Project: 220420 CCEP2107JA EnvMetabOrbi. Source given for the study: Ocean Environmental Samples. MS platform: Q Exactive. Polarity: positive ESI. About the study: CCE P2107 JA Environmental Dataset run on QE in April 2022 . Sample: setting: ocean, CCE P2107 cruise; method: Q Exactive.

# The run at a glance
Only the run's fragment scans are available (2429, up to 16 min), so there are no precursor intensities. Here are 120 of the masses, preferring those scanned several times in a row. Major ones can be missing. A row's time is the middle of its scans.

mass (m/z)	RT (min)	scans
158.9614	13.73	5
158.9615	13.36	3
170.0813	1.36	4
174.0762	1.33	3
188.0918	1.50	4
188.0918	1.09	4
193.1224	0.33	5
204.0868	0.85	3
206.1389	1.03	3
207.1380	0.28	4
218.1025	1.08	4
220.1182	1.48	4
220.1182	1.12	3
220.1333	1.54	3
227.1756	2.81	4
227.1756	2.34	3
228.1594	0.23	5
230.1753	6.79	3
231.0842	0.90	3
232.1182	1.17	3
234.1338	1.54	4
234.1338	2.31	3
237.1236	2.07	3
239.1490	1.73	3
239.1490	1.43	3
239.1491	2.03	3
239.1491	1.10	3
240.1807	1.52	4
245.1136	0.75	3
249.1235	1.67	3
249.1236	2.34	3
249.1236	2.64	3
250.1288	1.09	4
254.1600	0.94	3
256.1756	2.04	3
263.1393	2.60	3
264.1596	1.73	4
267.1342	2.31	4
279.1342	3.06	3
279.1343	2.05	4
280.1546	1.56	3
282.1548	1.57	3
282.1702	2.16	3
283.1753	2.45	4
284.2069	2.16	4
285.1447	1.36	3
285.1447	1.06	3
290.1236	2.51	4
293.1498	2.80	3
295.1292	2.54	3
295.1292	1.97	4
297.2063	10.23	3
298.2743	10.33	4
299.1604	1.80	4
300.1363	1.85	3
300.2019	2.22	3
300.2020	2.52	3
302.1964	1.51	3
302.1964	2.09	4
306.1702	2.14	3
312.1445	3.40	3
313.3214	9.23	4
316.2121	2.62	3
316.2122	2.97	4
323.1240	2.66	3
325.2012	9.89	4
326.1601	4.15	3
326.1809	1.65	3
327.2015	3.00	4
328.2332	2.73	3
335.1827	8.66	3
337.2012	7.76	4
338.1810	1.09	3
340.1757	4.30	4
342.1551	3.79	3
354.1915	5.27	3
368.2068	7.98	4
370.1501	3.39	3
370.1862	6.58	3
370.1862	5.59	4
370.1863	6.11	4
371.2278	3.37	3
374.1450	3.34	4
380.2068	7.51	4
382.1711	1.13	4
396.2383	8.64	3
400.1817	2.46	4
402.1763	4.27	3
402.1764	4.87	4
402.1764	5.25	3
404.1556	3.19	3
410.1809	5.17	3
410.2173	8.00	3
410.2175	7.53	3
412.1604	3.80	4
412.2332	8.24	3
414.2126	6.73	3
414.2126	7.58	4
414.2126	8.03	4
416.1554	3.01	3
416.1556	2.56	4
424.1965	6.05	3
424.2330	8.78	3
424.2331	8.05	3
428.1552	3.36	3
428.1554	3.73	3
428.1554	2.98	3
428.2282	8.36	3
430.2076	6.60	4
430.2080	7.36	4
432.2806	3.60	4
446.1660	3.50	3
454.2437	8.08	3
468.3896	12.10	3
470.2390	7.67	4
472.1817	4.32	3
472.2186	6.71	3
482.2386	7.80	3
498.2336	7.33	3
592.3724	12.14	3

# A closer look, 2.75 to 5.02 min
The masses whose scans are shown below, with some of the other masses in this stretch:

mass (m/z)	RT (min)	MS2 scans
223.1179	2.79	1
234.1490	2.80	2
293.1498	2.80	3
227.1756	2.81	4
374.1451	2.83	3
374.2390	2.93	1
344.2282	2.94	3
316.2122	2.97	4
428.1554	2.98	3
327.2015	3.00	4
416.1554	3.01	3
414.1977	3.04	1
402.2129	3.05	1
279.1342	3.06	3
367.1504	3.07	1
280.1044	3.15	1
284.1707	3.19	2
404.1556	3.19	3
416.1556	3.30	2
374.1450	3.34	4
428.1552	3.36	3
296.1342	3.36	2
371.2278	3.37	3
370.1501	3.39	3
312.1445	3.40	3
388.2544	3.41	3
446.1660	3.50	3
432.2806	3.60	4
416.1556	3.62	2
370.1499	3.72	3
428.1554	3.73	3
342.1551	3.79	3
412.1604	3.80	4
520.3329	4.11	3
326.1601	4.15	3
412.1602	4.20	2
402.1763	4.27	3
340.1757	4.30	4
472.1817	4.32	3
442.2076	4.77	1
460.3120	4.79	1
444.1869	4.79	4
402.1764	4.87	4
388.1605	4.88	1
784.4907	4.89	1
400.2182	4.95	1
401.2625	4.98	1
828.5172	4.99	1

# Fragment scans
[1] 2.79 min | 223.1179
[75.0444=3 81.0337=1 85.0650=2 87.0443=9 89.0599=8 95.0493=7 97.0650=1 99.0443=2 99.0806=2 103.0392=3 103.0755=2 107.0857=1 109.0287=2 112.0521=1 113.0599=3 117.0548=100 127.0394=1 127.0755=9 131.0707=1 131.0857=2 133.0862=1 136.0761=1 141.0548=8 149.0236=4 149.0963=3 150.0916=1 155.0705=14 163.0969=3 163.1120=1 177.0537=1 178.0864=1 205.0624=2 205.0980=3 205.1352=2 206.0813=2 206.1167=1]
Ion C9H19O6+, likely [M+H]+ of C9H18O6; structure open.
Peak assignments:
  87.0443 C4H7O2+
  89.0599 C4H9O2+
  95.0493 C6H7O+
  117.0548 C5H9O3+
  127.0755 C7H11O2+
  141.0548 C7H9O3+
  155.0705 C8H11O3+

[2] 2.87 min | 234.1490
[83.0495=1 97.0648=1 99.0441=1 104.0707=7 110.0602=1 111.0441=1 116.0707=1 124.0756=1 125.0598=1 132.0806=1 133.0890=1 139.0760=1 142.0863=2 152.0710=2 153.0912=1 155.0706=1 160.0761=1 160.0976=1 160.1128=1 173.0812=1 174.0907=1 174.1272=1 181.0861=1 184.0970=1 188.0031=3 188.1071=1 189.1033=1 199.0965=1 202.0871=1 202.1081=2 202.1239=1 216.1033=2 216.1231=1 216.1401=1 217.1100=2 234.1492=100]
Composition C14H20NO2+; not identified further.
Peak assignments:
  83.0495 C5H7O+
  97.0648 C6H9O+
  99.0441 C5H7O2+
  104.0707 C4H10NO2+
  110.0602 C6H8NO+
  111.0441 C6H7O2+
  116.0707 C5H10NO2+
  124.0756 C7H10NO+
  125.0598 C7H9O2+
  132.0806 C9H10N+
  133.0890 C9H11N+•
  139.0760 C8H11O2+
  142.0863 C7H12NO2+
  152.0710 C8H10NO2+
  153.0912 C9H13O2+
  160.0761 C10H10NO+
  160.1128 C11H14N+
  174.0907 C11H12NO+
  174.1272 C12H16N+
  188.1071 C12H14NO+
  234.1492 C14H20NO2+ (precursor)

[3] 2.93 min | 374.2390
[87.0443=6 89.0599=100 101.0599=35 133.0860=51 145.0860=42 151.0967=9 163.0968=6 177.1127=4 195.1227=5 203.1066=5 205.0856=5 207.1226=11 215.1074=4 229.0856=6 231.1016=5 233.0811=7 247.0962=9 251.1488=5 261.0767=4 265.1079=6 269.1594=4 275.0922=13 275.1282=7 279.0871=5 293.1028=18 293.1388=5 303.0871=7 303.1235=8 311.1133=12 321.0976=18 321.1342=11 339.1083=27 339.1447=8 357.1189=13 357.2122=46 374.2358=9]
Ion C15H36NO9+, likely [M+NH4]+ of C15H32O9; structure open.
Peak assignments:
  87.0443 C4H7O2+
  89.0599 C4H9O2+
  101.0599 C5H9O2+
  133.0860 C6H13O3+
  145.0860 C7H13O3+
  151.0967 C6H15O4+
  163.0968 C7H15O4+
  177.1127 C8H17O4+
  195.1227 C8H19O5+
  203.1066 C13H15O2+
  205.0856 C12H13O3+
  357.2122 C15H33O9+
  374.2358 C15H36NO9+ (precursor)

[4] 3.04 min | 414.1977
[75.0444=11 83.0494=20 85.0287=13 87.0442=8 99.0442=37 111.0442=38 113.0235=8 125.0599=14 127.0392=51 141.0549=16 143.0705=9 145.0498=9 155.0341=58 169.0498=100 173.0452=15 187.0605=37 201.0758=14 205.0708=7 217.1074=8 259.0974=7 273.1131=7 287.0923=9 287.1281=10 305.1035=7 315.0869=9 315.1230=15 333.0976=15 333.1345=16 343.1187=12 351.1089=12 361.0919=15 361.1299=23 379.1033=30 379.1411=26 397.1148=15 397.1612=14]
Ion C16H32NO11+, likely [M+NH4]+ of C16H28O11; structure open.
Peak assignments:
  75.0444 C3H7O2+
  83.0494 C5H7O+
  85.0287 C4H5O2+
  87.0442 C4H7O2+
  99.0442 C5H7O2+
  111.0442 C6H7O2+
  113.0235 C5H5O3+
  125.0599 C7H9O2+
  127.0392 C6H7O3+
  141.0549 C7H9O3+
  143.0705 C7H11O3+
  145.0498 C6H9O4+
  155.0341 C7H7O4+
  169.0498 C8H9O4+
  173.0452 C7H9O5+
  187.0605 C8H11O5+
  201.0758 C9H13O5+
  205.0708 C8H13O6+
  217.1074 C10H17O5+

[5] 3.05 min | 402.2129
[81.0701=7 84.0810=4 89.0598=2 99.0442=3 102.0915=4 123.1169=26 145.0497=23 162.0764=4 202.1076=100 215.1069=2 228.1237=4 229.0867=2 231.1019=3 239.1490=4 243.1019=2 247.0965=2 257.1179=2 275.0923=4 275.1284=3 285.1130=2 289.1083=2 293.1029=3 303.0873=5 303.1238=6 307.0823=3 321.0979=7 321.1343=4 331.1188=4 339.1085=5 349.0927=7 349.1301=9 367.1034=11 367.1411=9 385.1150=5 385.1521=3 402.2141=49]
Ion C19H32NO8+, likely [M+H]+ of C19H31NO8; structure open.
Possible structures for C19H31NO8 [M+H]+ (probability):
  CC1(C)CC(OC(=O)CCC(=O)O)CC(C)(C)N1CCOC(=O)CCC(=O)O (in silico): 22%
  not listed: 78%
Peak assignments:
  81.0701 C6H9+
  84.0810 C5H10N+
  102.0915 C5H12NO+
  123.1169 C9H15+
  145.0497 C6H9O4+
  162.0764 C6H12NO4+
  202.1076 C9H16NO4+
  303.1238 C17H19O5+
  321.1343 C17H21O6+
  402.2141 C19H32NO8+ (precursor)

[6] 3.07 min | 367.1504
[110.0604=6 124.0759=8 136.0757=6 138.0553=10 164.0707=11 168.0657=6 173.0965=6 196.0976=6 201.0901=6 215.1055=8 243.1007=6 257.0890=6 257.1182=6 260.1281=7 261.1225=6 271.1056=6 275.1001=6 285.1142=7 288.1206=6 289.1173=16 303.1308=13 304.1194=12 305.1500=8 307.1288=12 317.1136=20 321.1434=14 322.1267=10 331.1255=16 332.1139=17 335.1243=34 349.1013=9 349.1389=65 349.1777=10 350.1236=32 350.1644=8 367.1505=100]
Composition C17H23N2O7+; not identified further.
Peak assignments:
  110.0604 C6H8NO+
  124.0759 C7H10NO+
  136.0757 C8H10NO+
  138.0553 C7H8NO2+
  164.0707 C9H10NO2+
  168.0657 C8H10NO3+
  173.0965 C12H13O+
  196.0976 C10H14NO3+
  257.1182 C16H17O3+
  260.1281 C15H18NO3+
  303.1308 C13H21NO7+•
  305.1500 C16H21N2O4+
  307.1288 C15H19N2O5+
  317.1136 C16H17N2O5+
  332.1139 C17H18NO6+
  335.1243 C16H19N2O6+
  349.1389 C17H21N2O6+
  350.1236 C17H20NO7+
  367.1505 C17H23N2O7+ (precursor)

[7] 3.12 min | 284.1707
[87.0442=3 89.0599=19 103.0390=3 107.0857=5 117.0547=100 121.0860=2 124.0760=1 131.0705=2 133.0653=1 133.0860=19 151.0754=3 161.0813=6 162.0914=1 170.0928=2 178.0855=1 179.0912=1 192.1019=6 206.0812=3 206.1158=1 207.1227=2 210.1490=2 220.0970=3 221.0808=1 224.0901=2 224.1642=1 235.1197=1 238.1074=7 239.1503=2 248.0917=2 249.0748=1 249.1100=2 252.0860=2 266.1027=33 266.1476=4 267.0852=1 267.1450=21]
Ion C11H26NO7+, likely [M+NH4]+ of C11H22O7; structure open.
Peak assignments:
  89.0599 C4H9O2+
  107.0857 C8H11+
  117.0547 C5H9O3+
  133.0860 C6H13O3+
  267.1450 C11H23O7+

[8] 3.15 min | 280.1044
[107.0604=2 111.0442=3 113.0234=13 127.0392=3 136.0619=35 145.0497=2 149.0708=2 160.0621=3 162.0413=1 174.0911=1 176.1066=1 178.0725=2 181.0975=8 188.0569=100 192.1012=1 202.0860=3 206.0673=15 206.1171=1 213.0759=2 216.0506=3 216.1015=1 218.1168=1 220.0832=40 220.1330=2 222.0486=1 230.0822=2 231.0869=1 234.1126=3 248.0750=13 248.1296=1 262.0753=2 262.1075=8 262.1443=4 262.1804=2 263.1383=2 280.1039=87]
Ion C11H14N5O4+, likely [M+H]+ of C11H13N5O4; structure open.
Possible structures for C11H13N5O4 [M+H]+ (probability):
  COC(=O)CC(Nc1ncnc2nc[nH]c12)C(=O)OC (in silico): 17%
  not listed: 83%
Peak assignments:
  113.0234 C5H5O3+
  136.0619 C5H6N5+
  181.0975 C9H13N2O2+
  188.0569 C8H6N5O+
  206.0673 C8H8N5O2+
  220.0832 C9H10N5O2+
  280.1039 C11H14N5O4+ (precursor)

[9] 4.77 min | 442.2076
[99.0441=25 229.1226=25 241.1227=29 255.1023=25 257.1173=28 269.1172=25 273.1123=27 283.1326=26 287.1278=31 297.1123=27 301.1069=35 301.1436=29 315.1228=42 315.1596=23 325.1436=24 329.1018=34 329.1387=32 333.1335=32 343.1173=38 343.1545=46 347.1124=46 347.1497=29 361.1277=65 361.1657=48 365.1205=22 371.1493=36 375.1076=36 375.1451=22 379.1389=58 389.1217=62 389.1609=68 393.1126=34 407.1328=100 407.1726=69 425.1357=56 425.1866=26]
Ion C21H32NO9+, likely [M+NH4]+ of C21H28O9; structure open.
Peak assignments:
  99.0441 C5H7O2+
  229.1226 C15H17O2+
  241.1227 C16H17O2+
  283.1326 C18H19O3+
  297.1123 C18H17O4+
  301.1436 C18H21O4+
  315.1228 C18H19O5+
  315.1596 C19H23O4+
  325.1436 C20H21O4+
  329.1018 C18H17O6+
  329.1387 C19H21O5+
  333.1335 C18H21O6+
  343.1173 C19H19O6+
  343.1545 C20H23O5+
  347.1124 C18H19O7+
  347.1497 C19H23O6+
  361.1277 C19H21O7+
  361.1657 C20H25O6+
  371.1493 C21H23O6+
  375.1451 C20H23O7+
  379.1389 C19H23O8+
  389.1609 C21H25O7+

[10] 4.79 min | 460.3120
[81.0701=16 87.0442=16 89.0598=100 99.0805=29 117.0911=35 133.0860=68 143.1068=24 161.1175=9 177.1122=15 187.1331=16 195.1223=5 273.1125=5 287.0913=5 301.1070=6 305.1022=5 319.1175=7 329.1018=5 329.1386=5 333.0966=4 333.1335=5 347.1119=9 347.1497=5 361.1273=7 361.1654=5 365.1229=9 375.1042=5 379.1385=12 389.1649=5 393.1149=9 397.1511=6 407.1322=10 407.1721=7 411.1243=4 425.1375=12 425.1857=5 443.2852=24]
Ion C20H46NO10+, likely [M+NH4]+ of C20H42O10; structure open. A better scan would help confirm this.
Peak assignments:
  81.0701 C6H9+
  87.0442 C4H7O2+
  89.0598 C4H9O2+
  99.0805 C6H11O+
  117.0911 C6H13O2+
  133.0860 C6H13O3+
  143.1068 C8H15O2+
  161.1175 C8H17O3+
  177.1122 C8H17O4+
  187.1331 C10H19O3+
  195.1223 C8H19O5+
  443.2852 C20H43O10+

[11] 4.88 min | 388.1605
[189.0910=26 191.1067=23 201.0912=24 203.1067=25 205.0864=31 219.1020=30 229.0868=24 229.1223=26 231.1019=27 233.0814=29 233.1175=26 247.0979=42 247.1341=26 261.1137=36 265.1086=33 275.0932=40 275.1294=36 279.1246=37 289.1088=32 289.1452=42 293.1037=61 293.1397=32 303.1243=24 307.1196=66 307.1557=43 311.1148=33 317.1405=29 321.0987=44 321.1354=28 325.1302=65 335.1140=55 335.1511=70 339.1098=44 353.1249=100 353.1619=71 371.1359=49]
Best ion formula, uncertain: C17H26NO9+. Another ion of the same compound would help confirm this.

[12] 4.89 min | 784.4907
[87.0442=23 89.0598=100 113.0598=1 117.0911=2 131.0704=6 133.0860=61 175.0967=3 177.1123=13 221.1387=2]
[M+NH4]+ of C34H70O18, probably HO-PEG17-OH, OCCOCCOCCOCCOCCOCCOCCOCCOCCOCCOCCOCCOCCOCCOCCOCCOCCO. Likely class: Organooxygen compounds.
Possible structures for C34H70O18 [M+NH4]+ (probability):
  HO-PEG17-OH, OCCOCCOCCOCCOCCOCCOCCOCCOCCOCCOCCOCCOCCOCCOCCOCCOCCO: 87%
  not listed: 13%
Peak assignments:
  87.0442 C4H7O2+
  89.0598 C4H9O2+ from *CCOCCO
  131.0704 C6H11O3+
  133.0860 C6H13O3+ from *CCOCCOCCO
  177.1123 C8H17O4+ from *CCOCCOCCOCCO

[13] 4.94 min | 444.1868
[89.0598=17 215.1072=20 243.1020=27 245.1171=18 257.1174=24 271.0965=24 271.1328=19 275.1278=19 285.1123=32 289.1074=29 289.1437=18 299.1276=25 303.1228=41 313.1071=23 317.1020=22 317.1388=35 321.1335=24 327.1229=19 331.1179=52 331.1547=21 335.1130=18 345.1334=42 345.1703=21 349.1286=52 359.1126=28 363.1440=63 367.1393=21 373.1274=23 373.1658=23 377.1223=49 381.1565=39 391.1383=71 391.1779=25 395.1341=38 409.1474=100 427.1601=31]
Ion C20H30NO10+, likely [M+NH4]+ of C20H26O10; structure open.
Peak assignments:
  89.0598 C4H9O2+
  215.1072 C14H15O2+
  243.1020 C15H15O3+
  245.1171 C15H17O3+
  271.1328 C17H19O3+
  275.1278 C16H19O4+
  285.1123 C17H17O4+
  289.1437 C17H21O4+
  299.1276 C18H19O4+
  303.1228 C17H19O5+
  313.1071 C18H17O5+
  317.1020 C17H17O6+
  317.1388 C18H21O5+
  321.1335 C17H21O6+
  327.1229 C19H19O5+
  331.1179 C18H19O6+
  331.1547 C19H23O5+
  335.1130 C17H19O7+
  345.1334 C19H21O6+
  349.1286 C18H21O7+
  359.1126 C19H19O7+
  363.1440 C19H23O7+
  367.1393 C18H23O8+
  377.1223 C19H21O8+
  391.1383 C20H23O8+
  395.1341 C19H23O9+
  427.1601 C20H27O10+

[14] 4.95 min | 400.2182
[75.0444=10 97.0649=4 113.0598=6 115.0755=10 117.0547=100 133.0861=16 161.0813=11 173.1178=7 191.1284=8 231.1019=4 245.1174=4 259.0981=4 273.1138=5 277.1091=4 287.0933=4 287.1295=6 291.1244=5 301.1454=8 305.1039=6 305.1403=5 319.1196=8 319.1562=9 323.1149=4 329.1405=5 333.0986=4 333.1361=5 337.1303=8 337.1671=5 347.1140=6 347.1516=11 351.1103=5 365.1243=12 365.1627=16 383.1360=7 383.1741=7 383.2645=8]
[M+NH4]+ of C16H30O10; a weak lead is COC(=O)COCCOCCOCCOCCOCCOCC(=O)OC or something close to it.
Possible structures for C16H30O10 [M+NH4]+ (probability):
  COC(=O)COCCOCCOCCOCCOCCOCC(=O)OC: 7%
  O=C(O)CCOCCOCCOCCOCCOCCOCCC(=O)O: 7%
  not listed: 86%
Peak assignments:
  75.0444 C3H7O2+
  97.0649 C6H9O+
  113.0598 C6H9O2+
  115.0755 C6H11O2+
  117.0547 C5H9O3+
  133.0861 C6H13O3+
  161.0813 C7H13O4+
  173.1178 C9H17O3+
  191.1284 C9H19O4+

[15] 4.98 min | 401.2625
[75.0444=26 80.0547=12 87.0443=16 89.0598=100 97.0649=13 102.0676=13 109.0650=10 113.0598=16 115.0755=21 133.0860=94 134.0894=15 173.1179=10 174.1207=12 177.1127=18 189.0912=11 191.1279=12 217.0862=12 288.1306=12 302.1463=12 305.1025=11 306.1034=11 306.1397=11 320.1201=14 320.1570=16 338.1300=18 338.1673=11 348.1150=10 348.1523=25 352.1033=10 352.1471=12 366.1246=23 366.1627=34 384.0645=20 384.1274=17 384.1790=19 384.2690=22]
Low-mass fragments fit 133.0860 C6H13O3+, 115.0755 C6H11O2+, 113.0598 C6H9O2+, 109.0650 C7H9O+, 97.0649 C6H9O+, 89.0598 C4H9O2+, 87.0443 C4H7O2+, 75.0444 C3H7O2+.

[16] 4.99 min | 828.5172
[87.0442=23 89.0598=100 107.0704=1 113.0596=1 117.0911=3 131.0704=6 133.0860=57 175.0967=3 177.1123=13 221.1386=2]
[M+NH4]+ of C36H74O19, probably OCCOCCOCCOCCOCCOCCOCCOCCOCCOCCOCCOCCOCCOCCOCCOCCOCCOCCO.
Possible structures for C36H74O19 [M+NH4]+ (probability):
  OCCOCCOCCOCCOCCOCCOCCOCCOCCOCCOCCOCCOCCOCCOCCOCCOCCOCCO: 70%
  not listed: 30%
Peak assignments:
  87.0442 C4H7O2+
  89.0598 C4H9O2+ from *CCOCCO
  131.0704 C6H11O3+
  133.0860 C6H13O3+ from *CCOCCOCCO
  177.1123 C8H17O4+ from *CCOCCOCCOCCO

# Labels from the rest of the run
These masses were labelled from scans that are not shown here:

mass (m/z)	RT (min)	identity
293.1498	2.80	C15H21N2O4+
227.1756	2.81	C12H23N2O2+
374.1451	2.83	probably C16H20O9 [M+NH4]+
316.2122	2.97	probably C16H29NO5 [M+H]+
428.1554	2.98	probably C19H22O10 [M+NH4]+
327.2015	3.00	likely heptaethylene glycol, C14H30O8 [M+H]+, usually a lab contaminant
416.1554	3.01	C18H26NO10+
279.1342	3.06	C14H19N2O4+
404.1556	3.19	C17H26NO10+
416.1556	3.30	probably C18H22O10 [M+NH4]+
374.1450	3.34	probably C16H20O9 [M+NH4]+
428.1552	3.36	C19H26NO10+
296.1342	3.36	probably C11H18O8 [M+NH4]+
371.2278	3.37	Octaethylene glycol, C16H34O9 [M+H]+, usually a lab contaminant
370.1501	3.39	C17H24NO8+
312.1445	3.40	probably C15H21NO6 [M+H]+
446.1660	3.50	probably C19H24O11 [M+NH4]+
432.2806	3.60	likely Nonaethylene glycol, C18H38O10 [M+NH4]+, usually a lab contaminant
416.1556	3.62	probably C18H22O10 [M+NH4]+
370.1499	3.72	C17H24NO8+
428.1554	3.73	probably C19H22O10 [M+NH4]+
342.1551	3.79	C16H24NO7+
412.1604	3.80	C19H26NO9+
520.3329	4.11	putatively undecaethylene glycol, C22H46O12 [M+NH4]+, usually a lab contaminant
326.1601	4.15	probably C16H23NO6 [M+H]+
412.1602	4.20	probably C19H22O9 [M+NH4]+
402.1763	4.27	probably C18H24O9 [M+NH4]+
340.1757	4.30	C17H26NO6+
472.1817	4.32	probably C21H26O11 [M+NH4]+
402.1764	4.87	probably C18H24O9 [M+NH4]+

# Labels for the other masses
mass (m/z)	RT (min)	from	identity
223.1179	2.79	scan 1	probably C9H18O6 [M+H]+
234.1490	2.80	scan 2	C14H20NO2+
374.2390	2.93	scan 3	probably C15H32O9 [M+NH4]+
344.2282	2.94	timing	probably [M+NH4]+ of the molecule that gives 327.2015 (likely heptaethylene glycol), usually a lab contaminant
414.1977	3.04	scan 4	probably C16H28O11 [M+NH4]+
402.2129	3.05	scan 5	probably C19H31NO8 [M+H]+
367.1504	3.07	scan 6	C17H23N2O7+
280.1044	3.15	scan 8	probably C11H13N5O4 [M+H]+
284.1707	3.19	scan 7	probably C11H22O7 [M+NH4]+, in a PEG-type series, so probably a contaminant
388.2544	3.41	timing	probably [M+NH4]+ of the molecule that gives 371.2278 (Octaethylene glycol), usually a lab contaminant
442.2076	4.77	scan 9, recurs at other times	probably C21H28O9 [M+NH4]+ (perhaps background, or a peak's tail)
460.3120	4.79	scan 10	probably C20H42O10 [M+NH4]+, in a PEG-type series, so probably a contaminant
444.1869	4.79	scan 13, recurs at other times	probably C20H26O10 [M+NH4]+ (perhaps background, or a peak's tail)
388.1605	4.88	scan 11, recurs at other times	tentatively C17H26NO9+ (perhaps background, or a peak's tail)
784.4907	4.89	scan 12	likely HO-PEG17-OH, C34H70O18 [M+NH4]+, usually a lab contaminant
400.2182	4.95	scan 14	tentatively COC(=O)COCCOCCOCCOCCOCCOCC(=O)OC or an isomer, C16H30O10 [M+NH4]+, usually a lab contaminant
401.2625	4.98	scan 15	no label
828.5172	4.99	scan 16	likely OCCOCCOCCOCCOCCOCCOCCOCCOCCOCCOCCOCCOCCOCCOCCOCCOCCOCCO, C36H74O19 [M+NH4]+, usually a lab contaminant

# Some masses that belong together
- At 3.00 min, 2 masses probably come from one molecule, likely heptaethylene glycol (C14H30O8), usually a lab contaminant: 327.2015 [M+H]+ and 344.2282 [M+NH4]+.
- At 3.37 min, 2 masses probably come from one molecule, Octaethylene glycol (C16H34O9), usually a lab contaminant: 371.2278 [M+H]+ and 388.2544 [M+NH4]+.